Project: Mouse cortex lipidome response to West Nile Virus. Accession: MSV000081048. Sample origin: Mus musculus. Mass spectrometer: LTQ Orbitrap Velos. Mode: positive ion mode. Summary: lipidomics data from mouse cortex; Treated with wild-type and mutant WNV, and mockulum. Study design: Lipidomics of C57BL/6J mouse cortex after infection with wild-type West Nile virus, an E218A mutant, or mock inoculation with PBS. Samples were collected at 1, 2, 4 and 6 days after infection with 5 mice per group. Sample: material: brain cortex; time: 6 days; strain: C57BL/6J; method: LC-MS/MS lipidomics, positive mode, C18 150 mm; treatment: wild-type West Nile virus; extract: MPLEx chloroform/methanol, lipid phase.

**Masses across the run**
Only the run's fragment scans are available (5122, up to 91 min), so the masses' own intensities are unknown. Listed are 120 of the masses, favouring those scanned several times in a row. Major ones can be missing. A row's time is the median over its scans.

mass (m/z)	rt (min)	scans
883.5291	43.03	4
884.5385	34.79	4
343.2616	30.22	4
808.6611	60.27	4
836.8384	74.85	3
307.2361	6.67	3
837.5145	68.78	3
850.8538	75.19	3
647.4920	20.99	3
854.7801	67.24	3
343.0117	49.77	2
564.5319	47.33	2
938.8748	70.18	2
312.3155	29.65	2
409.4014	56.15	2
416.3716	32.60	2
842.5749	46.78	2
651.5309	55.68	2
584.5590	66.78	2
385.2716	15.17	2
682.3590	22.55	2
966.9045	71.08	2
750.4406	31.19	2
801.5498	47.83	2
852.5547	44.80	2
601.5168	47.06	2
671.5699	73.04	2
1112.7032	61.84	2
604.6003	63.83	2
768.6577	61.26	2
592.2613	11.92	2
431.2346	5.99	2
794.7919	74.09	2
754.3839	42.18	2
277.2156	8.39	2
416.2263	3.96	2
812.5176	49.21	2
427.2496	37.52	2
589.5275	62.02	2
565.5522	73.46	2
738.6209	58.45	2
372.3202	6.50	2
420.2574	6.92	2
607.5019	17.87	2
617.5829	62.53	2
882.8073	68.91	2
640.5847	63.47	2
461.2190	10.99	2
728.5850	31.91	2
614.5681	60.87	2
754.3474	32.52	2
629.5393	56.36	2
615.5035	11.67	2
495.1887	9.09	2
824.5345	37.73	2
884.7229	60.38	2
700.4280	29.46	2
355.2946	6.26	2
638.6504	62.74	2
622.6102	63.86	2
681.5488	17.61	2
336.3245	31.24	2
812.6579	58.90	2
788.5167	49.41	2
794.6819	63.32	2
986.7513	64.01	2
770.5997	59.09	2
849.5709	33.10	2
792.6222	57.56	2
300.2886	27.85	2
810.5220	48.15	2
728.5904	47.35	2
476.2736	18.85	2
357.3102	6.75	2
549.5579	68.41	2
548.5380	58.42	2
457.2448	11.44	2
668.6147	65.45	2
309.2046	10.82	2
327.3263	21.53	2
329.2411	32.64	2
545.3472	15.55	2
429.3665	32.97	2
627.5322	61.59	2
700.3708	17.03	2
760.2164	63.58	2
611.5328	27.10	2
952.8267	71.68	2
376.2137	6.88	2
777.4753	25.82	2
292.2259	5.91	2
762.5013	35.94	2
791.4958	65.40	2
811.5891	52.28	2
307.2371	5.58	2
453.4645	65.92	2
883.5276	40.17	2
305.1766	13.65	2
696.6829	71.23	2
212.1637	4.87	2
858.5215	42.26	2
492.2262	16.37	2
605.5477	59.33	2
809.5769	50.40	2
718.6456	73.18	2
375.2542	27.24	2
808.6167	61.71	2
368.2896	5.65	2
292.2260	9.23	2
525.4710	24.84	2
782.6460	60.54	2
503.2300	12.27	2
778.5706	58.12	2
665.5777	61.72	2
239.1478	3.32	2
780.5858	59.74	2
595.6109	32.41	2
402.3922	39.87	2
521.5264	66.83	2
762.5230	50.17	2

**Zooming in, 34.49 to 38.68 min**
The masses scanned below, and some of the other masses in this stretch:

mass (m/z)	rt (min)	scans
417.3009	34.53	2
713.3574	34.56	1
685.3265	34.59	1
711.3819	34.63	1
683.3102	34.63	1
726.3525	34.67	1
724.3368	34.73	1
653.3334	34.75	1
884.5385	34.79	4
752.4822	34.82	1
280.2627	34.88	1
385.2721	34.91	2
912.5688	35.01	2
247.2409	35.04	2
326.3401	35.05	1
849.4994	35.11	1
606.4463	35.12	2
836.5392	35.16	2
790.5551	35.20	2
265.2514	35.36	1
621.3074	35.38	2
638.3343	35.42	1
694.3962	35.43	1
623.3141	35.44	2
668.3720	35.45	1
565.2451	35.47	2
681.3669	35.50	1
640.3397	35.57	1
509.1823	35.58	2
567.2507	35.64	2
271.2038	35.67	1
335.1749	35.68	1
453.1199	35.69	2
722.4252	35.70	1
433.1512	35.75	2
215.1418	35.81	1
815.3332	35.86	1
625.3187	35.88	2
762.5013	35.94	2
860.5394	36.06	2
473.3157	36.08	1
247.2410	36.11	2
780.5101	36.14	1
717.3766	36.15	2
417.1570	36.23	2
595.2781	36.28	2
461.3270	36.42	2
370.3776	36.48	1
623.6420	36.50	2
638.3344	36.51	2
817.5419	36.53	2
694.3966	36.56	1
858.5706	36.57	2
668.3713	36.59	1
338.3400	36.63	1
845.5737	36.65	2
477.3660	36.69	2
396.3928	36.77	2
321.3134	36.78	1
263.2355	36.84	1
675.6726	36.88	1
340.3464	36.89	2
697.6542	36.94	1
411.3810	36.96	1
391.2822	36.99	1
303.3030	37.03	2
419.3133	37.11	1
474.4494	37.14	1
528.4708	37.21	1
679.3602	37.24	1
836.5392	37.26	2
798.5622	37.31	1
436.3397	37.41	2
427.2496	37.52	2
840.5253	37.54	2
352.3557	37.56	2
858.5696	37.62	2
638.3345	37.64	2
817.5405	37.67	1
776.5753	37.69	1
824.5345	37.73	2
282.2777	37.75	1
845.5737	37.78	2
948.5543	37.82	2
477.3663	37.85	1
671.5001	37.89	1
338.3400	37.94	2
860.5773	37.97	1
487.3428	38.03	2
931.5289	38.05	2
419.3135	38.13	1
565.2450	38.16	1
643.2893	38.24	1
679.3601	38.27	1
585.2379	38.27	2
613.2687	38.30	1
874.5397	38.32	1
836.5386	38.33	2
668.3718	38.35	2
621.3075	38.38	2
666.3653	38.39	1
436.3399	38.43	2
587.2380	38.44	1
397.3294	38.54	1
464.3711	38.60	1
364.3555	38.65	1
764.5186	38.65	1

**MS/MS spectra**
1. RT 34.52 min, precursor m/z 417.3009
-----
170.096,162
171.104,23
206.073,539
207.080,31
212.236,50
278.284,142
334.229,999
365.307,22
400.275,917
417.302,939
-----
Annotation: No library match. Tentative formulas, best first: C26H42ClN2+ 0.47. Mass differences fit NH3 to 400.275. Fragments with one fitting formula: 170.096 C12H12N+.

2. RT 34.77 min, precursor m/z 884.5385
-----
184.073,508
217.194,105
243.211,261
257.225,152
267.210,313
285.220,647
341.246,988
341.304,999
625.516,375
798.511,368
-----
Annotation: A weak lead: PC 42:10;O3, C50H80NO11P, [M+H-H2O]+. Confidence 0.53.
Assigned peaks:
184.073 C5H15NO4P+
217.194 C16H25+
243.211 C18H27+
257.225 C19H29+
267.210 C20H27+
285.220 C20H29O+
341.246 C23H33O2+
341.304 C21H41O3+

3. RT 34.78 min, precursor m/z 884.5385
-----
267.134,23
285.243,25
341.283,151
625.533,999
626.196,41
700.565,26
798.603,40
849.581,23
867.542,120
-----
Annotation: Tentative composition C50H79NO10P+. A better scan would help confirm this. Confidence 0.69.
Assigned peaks:
341.283 C24H37O+
867.542 C50H78NO9P+•

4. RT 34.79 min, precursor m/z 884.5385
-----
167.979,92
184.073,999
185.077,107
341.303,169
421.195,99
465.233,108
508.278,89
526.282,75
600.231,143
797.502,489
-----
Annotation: Tentative composition C50H79NO10P+. A better scan would help confirm this. Confidence 0.69.
Assigned peaks:
184.073 C5H15NO4P+
341.303 C21H41O3+

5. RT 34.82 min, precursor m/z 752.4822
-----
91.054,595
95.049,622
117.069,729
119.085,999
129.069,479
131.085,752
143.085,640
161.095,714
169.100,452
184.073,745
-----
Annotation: Tentative composition C41H71NO9P+. Confidence 0.69.
Assigned peaks:
91.054 C7H7+
95.049 C6H7O+
117.069 C9H9+
119.085 C9H11+
129.069 C10H9+
131.085 C10H11+
143.085 C11H11+
161.095 C11H13O+
169.100 C13H13+
184.073 C5H15NO4P+

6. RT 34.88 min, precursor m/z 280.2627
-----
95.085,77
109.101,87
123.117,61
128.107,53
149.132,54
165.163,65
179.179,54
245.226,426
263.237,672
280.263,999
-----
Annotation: The ion is C18H34NO+. Confidence 1.00.
Assigned peaks:
95.085 C7H11+ (loss of C11H23NO)
109.101 C8H13+ (loss of C10H21NO)
123.117 C9H15+ (loss of C9H19NO)
128.107 C7H14NO+ (loss of C11H20)
149.132 C11H17+ (loss of C7H17NO)
165.163 C12H21+ (loss of C6H13NO)
179.179 C13H23+ (loss of C5H11NO)
245.226 C18H29+ (loss of H2O + NH3)
263.237 C18H31O+ (loss of NH3)
280.263 C18H34NO+ precursor

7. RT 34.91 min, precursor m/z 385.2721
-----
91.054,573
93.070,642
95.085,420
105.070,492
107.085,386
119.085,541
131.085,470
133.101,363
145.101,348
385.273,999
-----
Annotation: The ion is C25H37O3+. Confidence 1.00.
Assigned peaks:
91.054 C7H7+
93.070 C7H9+
95.085 C7H11+
105.070 C8H9+
107.085 C8H11+
119.085 C9H11+
131.085 C10H11+
133.101 C10H13+
145.101 C11H13+
385.273 C25H37O3+ precursor

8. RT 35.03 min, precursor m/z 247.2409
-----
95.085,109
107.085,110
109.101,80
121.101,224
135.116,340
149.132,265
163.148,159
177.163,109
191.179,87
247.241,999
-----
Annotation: The ion is C18H31+. Confidence 1.00.
Assigned peaks:
95.085 C7H11+ (loss of C11H20)
107.085 C8H11+ (loss of C10H20)
109.101 C8H13+ (loss of C10H18)
121.101 C9H13+ (loss of C9H18)
135.116 C10H15+ (loss of C8H16)
149.132 C11H17+ (loss of C7H14)
163.148 C12H19+ (loss of C6H12)
177.163 C13H21+ (loss of C5H10)
191.179 C14H23+ (loss of C4H8)
247.241 C18H31+ precursor

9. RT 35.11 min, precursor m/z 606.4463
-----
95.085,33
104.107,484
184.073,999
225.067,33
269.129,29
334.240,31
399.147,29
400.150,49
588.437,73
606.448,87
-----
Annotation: lysophosphatidylcholine; LPC 24:1; C32H64NO7P; [M+H]+. Double-bond position and branching are not determined.
Assigned peaks:
104.107 C5H14NO+
184.073 C5H15NO4P+
588.437 C32H63NO6P+ (loss of H2O)
606.448 C32H65NO7P+ precursor

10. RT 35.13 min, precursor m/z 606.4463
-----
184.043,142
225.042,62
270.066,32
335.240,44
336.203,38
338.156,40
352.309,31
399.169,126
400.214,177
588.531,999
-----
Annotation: The ion is C32H65NO7P+. A better scan would help confirm this. Much of the strong signal is not assigned to this ion.

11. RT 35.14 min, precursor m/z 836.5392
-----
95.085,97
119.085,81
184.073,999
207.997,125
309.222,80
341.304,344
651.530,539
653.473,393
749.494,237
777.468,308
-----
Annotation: [M+H]+ of PS 40:6, C46H78NO10P (rule-based lipid annotation). Sum composition; the individual chains are not resolved.
Assigned peaks:
95.085 C7H11+
119.085 C9H11+
341.304 C21H41O3+
777.468 C43H70O10P+ (loss of C3H9N)

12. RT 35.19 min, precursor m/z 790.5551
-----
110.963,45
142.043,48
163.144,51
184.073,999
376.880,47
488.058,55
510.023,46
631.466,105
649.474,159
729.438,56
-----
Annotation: The ion is C42H81NO10P+. Confidence 0.93.
Assigned peaks:
184.073 C5H15NO4P+
631.466 C35H68O7P+ (loss of C7H13NO3)

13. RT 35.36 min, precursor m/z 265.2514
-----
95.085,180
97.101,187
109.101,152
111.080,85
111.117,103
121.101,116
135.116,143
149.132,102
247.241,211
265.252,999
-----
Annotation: The ion is C18H33O+. Confidence 1.00.
Assigned peaks:
95.085 C7H11+ (loss of C11H22O)
97.101 C7H13+ (loss of C11H20O)
109.101 C8H13+ (loss of C10H20O)
111.080 C7H11O+ (loss of C11H22)
111.117 C8H15+ (loss of C10H18O)
121.101 C9H13+ (loss of C9H20O)
135.116 C10H15+ (loss of C8H18O)
149.132 C11H17+ (loss of C7H16O)
247.241 C18H31+ (loss of H2O)
265.252 C18H33O+ precursor

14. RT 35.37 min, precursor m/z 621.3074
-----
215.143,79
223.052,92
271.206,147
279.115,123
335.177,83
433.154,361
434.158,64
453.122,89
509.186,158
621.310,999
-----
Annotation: Ion C33H51O7P2+, likely [M+H]+ of C33H50O7P2; structure open. Confidence 0.94.
Assigned peaks:
215.143 C15H19O+
223.052 C11H12O3P+
271.206 C19H27O+
279.115 C15H20O3P+
433.154 C19H31O7P2+ (loss of C14H20)
453.122 C21H27O7P2+ (loss of C12H24)
509.186 C25H35O7P2+ (loss of C8H16)
621.310 C33H51O7P2+ precursor

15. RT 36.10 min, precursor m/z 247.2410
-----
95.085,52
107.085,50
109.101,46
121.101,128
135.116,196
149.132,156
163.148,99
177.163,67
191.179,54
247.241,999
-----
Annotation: The ion is C18H31+. Confidence 1.00.
Assigned peaks:
95.085 C7H11+ (loss of C11H20)
107.085 C8H11+ (loss of C10H20)
109.101 C8H13+ (loss of C10H18)
121.101 C9H13+ (loss of C9H18)
135.116 C10H15+ (loss of C8H16)
149.132 C11H17+ (loss of C7H14)
163.148 C12H19+ (loss of C6H12)
177.163 C13H21+ (loss of C5H10)
191.179 C14H23+ (loss of C4H8)
247.241 C18H31+ precursor

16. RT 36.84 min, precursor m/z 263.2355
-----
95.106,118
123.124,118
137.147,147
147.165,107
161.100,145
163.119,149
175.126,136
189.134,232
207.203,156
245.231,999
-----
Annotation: Tentative composition C18H31O+. Another ion of the same compound would help confirm this. Much of the strong signal is not assigned to this ion.

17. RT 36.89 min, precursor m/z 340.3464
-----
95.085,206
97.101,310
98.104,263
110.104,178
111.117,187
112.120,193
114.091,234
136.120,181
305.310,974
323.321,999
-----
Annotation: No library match. No formula scored well. Mass differences fit NH3 to 323.321, H2O + NH3 to 305.310. Fragments with one fitting formula: 114.091 C6H12NO+, 111.117 C8H15+, 97.101 C7H13+, 95.085 C7H11+.

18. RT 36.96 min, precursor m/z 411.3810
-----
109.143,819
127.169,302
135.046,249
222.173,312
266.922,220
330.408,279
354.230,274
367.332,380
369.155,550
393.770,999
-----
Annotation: Tentative composition C26H51O3+. A better scan would help confirm this. Much of the strong signal is not assigned to this ion.

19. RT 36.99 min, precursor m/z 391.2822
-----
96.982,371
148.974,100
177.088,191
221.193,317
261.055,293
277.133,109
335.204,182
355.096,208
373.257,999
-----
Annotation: Tentative composition C24H39O4+.

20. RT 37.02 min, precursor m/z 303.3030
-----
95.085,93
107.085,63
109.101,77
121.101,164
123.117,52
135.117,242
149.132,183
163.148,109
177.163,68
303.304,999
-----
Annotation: The ion is C22H39+. Confidence 1.00.
Assigned peaks:
95.085 C7H11+
107.085 C8H11+ (loss of C14H28)
109.101 C8H13+ (loss of C14H26)
121.101 C9H13+ (loss of C13H26)
123.117 C9H15+ (loss of C13H24)
135.117 C10H15+ (loss of C12H24)
149.132 C11H17+ (loss of C11H22)
163.148 C12H19+ (loss of C10H20)
177.163 C13H21+ (loss of C9H18)
303.304 C22H39+ precursor
Candidates for C22H38 [M+H]+, with the chance of each:
CCC=CCC=CCC=CCC=CCCCCCCCCC (in silico) (0.11)
other (0.89)

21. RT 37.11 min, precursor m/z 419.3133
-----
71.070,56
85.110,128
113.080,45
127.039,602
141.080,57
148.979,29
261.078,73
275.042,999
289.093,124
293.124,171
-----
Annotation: Tentative composition C26H43O4+. Another ion of the same compound would help confirm this. Much of the strong signal is not assigned to this ion.

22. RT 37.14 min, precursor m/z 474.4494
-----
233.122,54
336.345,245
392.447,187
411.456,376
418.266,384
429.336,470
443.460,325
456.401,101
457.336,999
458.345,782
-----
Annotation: Tentative composition C28H60NO4+. Much of the strong signal is not assigned to this ion.

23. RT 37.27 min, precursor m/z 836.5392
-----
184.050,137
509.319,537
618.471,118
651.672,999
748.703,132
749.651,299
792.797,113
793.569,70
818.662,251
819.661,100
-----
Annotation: Tentative composition C46H79NO10P+. Much of the strong signal is not assigned to this ion.

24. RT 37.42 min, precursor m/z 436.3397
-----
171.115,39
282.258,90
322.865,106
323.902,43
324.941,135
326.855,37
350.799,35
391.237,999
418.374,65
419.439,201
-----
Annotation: Tentative composition C26H46NO4+. A better scan would help confirm this. Much of the strong signal is not assigned to this ion.

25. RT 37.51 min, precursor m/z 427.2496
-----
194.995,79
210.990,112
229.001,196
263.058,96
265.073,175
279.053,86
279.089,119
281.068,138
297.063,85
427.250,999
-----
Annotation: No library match. No formula scored well.

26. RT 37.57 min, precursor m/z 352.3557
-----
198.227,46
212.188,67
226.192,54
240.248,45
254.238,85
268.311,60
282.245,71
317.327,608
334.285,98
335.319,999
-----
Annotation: Tentative composition C23H46NO+.

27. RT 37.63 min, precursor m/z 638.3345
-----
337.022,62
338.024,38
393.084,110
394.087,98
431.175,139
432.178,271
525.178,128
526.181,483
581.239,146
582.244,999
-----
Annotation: Tentative composition C33H54NO7P2+. Another ion of the same compound would help confirm this. Much of the strong signal is not assigned to this ion.

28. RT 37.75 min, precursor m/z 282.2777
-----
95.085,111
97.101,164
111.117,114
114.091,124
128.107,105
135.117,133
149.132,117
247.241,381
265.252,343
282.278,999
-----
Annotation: A weak lead: FA 18:1 amide, C18H35NO, [M+H]+. Confidence 0.50.
Assigned peaks:
95.085 C7H11+ (loss of C11H25NO)
97.101 C7H13+ (loss of C11H23NO)
111.117 C8H15+ (loss of C10H21NO)
114.091 C6H12NO+ (loss of C12H24)
128.107 C7H14NO+ (loss of C11H22)
135.117 C10H15+
149.132 C11H17+
247.241 C18H31+ (loss of H2O + NH3)
265.252 C18H33O+ (loss of NH3)
282.278 C18H36NO+ precursor

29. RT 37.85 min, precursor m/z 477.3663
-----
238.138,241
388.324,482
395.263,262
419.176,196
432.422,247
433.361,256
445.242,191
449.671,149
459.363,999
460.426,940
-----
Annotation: Tentative composition C28H49N2O4+. A better scan would help confirm this.

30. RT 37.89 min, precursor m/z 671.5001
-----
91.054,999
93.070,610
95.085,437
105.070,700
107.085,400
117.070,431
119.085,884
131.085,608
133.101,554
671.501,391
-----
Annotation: Tentative composition C45H67O4+.
Assigned peaks:
91.054 C7H7+
93.070 C7H9+
95.085 C7H11+
105.070 C8H9+
107.085 C8H11+
117.070 C9H9+
119.085 C9H11+
131.085 C10H11+
133.101 C10H13+
671.501 C45H67O4+ precursor

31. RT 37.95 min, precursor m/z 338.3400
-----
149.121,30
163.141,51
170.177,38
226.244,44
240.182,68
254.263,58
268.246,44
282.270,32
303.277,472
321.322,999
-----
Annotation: The ion is C22H44NO+. A better scan would help confirm this. Much of the strong signal is not assigned to this ion.

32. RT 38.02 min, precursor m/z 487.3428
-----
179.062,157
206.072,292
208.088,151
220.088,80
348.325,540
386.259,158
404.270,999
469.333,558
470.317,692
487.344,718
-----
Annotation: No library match. Tentative formulas, best first: C30H48ClN2O+ 0.53. Top candidate: [M+H]+ of C30H47ClN2O. Assuming C30H48ClN2O+: assigned ions: 470.317 C30H45ClNO+, 469.333 C30H46ClN2+, 404.270 C25H39ClNO+, 386.259 C25H37ClN+, 348.325 C23H42NO+, 220.088 C13H15ClN+, 208.088 C12H15ClN+, 206.072 C12H13ClN+, 179.062 C11H12Cl+. Mass differences fit NH3 to 470.317, H2O to 469.333.

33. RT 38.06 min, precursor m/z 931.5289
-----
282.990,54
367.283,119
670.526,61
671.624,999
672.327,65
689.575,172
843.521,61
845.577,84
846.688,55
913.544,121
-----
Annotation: Tentative composition C51H80O13P+. A better scan would help confirm this. Much of the strong signal is not assigned to this ion.

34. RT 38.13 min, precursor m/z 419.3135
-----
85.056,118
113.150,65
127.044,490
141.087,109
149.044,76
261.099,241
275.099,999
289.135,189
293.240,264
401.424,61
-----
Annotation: Tentative composition C26H43O4+. A better scan would help confirm this. Much of the strong signal is not assigned to this ion.

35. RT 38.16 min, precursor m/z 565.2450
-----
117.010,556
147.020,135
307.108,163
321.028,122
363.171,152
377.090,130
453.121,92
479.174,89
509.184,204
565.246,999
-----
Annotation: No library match. Tentative formulas, best first: C29H43O7P2+ 0.17. Mass differences fit C4H8 to 509.184.

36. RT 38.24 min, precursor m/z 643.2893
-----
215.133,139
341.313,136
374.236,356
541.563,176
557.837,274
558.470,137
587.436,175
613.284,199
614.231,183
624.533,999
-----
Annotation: Tentative composition C33H50NaO7P2+. Another ion of the same compound would help confirm this.

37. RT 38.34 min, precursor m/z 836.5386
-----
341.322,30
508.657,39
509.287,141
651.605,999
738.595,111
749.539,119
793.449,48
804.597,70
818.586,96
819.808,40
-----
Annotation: The ion is C46H79NO10P+. Confidence 0.97. Likely class: Glycerophospholipids. A better scan would help confirm this.
Assigned peaks:
509.287 C24H46O9P+
651.605 C45H79O2+ (loss of CNO8P)

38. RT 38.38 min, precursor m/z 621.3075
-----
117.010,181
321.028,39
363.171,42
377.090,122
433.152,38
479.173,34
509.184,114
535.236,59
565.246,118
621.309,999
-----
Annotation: Ion C33H51O7P2+, likely [M+H]+ of C33H50O7P2; structure open. A better scan would help confirm this. Confidence 0.89.
Assigned peaks:
321.028 C11H15O7P2+
363.171 C20H28O4P+
377.090 C15H23O7P2+
433.152 C19H31O7P2+ (loss of C14H20)
479.173 C24H33O6P2+ (loss of C9H18O)
509.184 C25H35O7P2+ (loss of C8H16)
535.236 C28H41O6P2+ (loss of C5H10O)
565.246 C29H43O7P2+ (loss of C4H8)
621.309 C33H51O7P2+ precursor
Candidates for C33H50O7P2 [M+H]+, with the chance of each:
CC(C)(C)c1ccc(OP2OCC3(CO2)COP(=O)(Oc2ccc(C(C)(C)C)cc2C(C)(C)C)OC3)c(C(C)(C)C)c1 (0.29)
CC(C)(C)c1ccc(OP2(=O)OCC3(CO2)COP(=O)(c2ccc(C(C)(C)C)cc2C(C)(C)C)OC3)c(C(C)(C)C)c1 (in silico) (0.03)
other (0.68)

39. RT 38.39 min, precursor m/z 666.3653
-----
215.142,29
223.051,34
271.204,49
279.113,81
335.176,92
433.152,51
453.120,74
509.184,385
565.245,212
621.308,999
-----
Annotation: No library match. Tentative formulas, best first: C35H58NO7P2+ 0.26. Mass differences fit C2H7N to 621.308.

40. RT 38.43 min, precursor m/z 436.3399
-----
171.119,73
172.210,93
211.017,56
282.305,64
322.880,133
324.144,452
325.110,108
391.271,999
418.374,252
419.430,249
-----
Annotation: Tentative composition C26H46NO4+.

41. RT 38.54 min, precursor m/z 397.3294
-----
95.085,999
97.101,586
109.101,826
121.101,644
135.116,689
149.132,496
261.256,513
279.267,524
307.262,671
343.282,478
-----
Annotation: Tentative composition C24H45O4+. Confidence 0.78.
Assigned peaks:
95.085 C7H11+
97.101 C7H13+
109.101 C8H13+
121.101 C9H13+
135.116 C10H15+
149.132 C11H17+
261.256 C19H33+ (loss of C5H12O4)
279.267 C19H35O+ (loss of C5H10O3)
307.262 C20H35O2+ (loss of C4H10O2)
343.282 C20H39O4+ (loss of C4H6)

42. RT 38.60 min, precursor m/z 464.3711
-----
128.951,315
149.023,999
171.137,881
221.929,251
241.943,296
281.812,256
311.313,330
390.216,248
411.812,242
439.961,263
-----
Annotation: The ion is C28H50NO4+.

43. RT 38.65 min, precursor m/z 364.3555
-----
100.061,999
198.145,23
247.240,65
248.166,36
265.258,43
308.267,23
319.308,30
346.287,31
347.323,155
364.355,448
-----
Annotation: Tentative composition C24H46NO+. A better scan would help confirm this. Much of the strong signal is not assigned to this ion.

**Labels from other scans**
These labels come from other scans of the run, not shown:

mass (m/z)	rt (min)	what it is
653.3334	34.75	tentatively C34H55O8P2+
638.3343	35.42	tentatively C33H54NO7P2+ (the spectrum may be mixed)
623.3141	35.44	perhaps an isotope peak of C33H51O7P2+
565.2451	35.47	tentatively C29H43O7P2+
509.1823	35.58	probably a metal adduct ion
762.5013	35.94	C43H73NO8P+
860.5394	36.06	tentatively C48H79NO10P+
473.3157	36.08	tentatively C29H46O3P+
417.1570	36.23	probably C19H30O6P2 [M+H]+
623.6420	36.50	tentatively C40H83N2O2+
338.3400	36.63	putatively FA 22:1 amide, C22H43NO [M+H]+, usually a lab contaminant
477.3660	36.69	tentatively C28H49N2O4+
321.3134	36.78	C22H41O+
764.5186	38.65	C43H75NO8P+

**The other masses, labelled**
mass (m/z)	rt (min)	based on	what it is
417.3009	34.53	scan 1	unassigned
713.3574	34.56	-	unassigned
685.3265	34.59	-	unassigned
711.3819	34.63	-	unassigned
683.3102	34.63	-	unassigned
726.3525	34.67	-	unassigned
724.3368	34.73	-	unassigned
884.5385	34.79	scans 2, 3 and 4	tentatively PC 42:10;O3, C50H80NO11P [M+H-H2O]+
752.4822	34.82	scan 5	tentatively C41H71NO9P+
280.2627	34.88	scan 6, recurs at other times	C18H34NO+ (perhaps background, or a peak's tail)
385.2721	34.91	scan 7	C25H37O3+
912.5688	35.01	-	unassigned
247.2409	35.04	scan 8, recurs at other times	C18H31+ (perhaps background, or a peak's tail)
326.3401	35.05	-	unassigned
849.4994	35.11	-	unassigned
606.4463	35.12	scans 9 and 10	LPC 24:1, C32H64NO7P [M+H]+
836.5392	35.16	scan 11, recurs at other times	PS 40:6, C46H78NO10P [M+H]+ (perhaps background, or a peak's tail)
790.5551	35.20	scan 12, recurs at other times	C42H81NO10P+ (perhaps background, or a peak's tail)
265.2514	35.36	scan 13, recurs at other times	C18H33O+ (perhaps background, or a peak's tail)
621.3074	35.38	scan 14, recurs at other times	probably C33H50O7P2 [M+H]+ (perhaps background, or a peak's tail)
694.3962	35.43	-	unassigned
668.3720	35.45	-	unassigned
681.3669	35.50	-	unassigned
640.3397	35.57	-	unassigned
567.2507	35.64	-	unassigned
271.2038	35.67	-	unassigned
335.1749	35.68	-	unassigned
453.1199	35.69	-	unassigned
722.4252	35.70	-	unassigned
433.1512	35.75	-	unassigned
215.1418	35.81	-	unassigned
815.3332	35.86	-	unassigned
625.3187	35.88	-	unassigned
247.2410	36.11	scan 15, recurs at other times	C18H31+ (perhaps background, or a peak's tail)
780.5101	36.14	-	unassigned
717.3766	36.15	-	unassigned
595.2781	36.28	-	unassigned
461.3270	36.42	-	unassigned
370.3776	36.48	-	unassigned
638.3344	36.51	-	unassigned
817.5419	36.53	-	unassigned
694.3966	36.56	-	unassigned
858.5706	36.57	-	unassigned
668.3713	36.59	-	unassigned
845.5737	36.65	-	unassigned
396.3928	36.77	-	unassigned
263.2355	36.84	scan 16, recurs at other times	tentatively C18H31O+ (the spectrum may be mixed) (perhaps background, or a peak's tail)
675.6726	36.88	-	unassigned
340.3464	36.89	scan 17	unassigned
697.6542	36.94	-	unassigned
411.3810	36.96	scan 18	tentatively C26H51O3+ (the spectrum may be mixed)
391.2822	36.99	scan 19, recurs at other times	tentatively C24H39O4+ (perhaps background, or a peak's tail)
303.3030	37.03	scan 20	C22H39+
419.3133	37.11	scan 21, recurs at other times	tentatively C26H43O4+ (the spectrum may be mixed) (perhaps background, or a peak's tail)
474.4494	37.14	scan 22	tentatively C28H60NO4+ (the spectrum may be mixed)
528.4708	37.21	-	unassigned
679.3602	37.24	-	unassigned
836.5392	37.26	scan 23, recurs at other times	tentatively C46H79NO10P+ (the spectrum may be mixed) (perhaps background, or a peak's tail)
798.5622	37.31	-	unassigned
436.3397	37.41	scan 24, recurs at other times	tentatively C26H46NO4+ (the spectrum may be mixed) (perhaps background, or a peak's tail)
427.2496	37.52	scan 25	unassigned
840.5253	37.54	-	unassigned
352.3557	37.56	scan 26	tentatively C23H46NO+
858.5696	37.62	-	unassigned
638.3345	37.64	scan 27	tentatively C33H54NO7P2+ (the spectrum may be mixed)
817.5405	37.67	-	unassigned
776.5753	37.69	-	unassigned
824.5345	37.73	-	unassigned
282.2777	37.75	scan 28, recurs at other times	tentatively FA 18:1 amide, C18H35NO [M+H]+, usually a lab contaminant (perhaps background, or a peak's tail)
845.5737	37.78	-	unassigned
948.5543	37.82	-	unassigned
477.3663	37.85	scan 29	tentatively C28H49N2O4+
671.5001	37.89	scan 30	tentatively C45H67O4+
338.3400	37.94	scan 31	probably C22H44NO+ (the spectrum may be mixed)
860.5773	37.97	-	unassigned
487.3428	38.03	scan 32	unassigned
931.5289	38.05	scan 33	tentatively C51H80O13P+ (the spectrum may be mixed)
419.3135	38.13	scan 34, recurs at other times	tentatively C26H43O4+ (the spectrum may be mixed) (perhaps background, or a peak's tail)
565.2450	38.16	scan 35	unassigned
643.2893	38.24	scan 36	tentatively C33H50NaO7P2+
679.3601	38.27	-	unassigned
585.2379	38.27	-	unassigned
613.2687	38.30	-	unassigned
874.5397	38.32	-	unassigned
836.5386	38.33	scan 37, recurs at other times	probably C46H79NO10P+ (perhaps background, or a peak's tail)
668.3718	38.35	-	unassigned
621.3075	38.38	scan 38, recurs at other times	probably C33H50O7P2 [M+H]+ (perhaps background, or a peak's tail)
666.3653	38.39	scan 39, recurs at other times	unassigned (perhaps background, or a peak's tail)
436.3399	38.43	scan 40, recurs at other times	tentatively C26H46NO4+ (perhaps background, or a peak's tail)
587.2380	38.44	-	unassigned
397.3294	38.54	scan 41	tentatively C24H45O4+
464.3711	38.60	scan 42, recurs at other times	probably C28H50NO4+ (perhaps background, or a peak's tail)
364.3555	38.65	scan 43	tentatively C24H46NO+ (the spectrum may be mixed)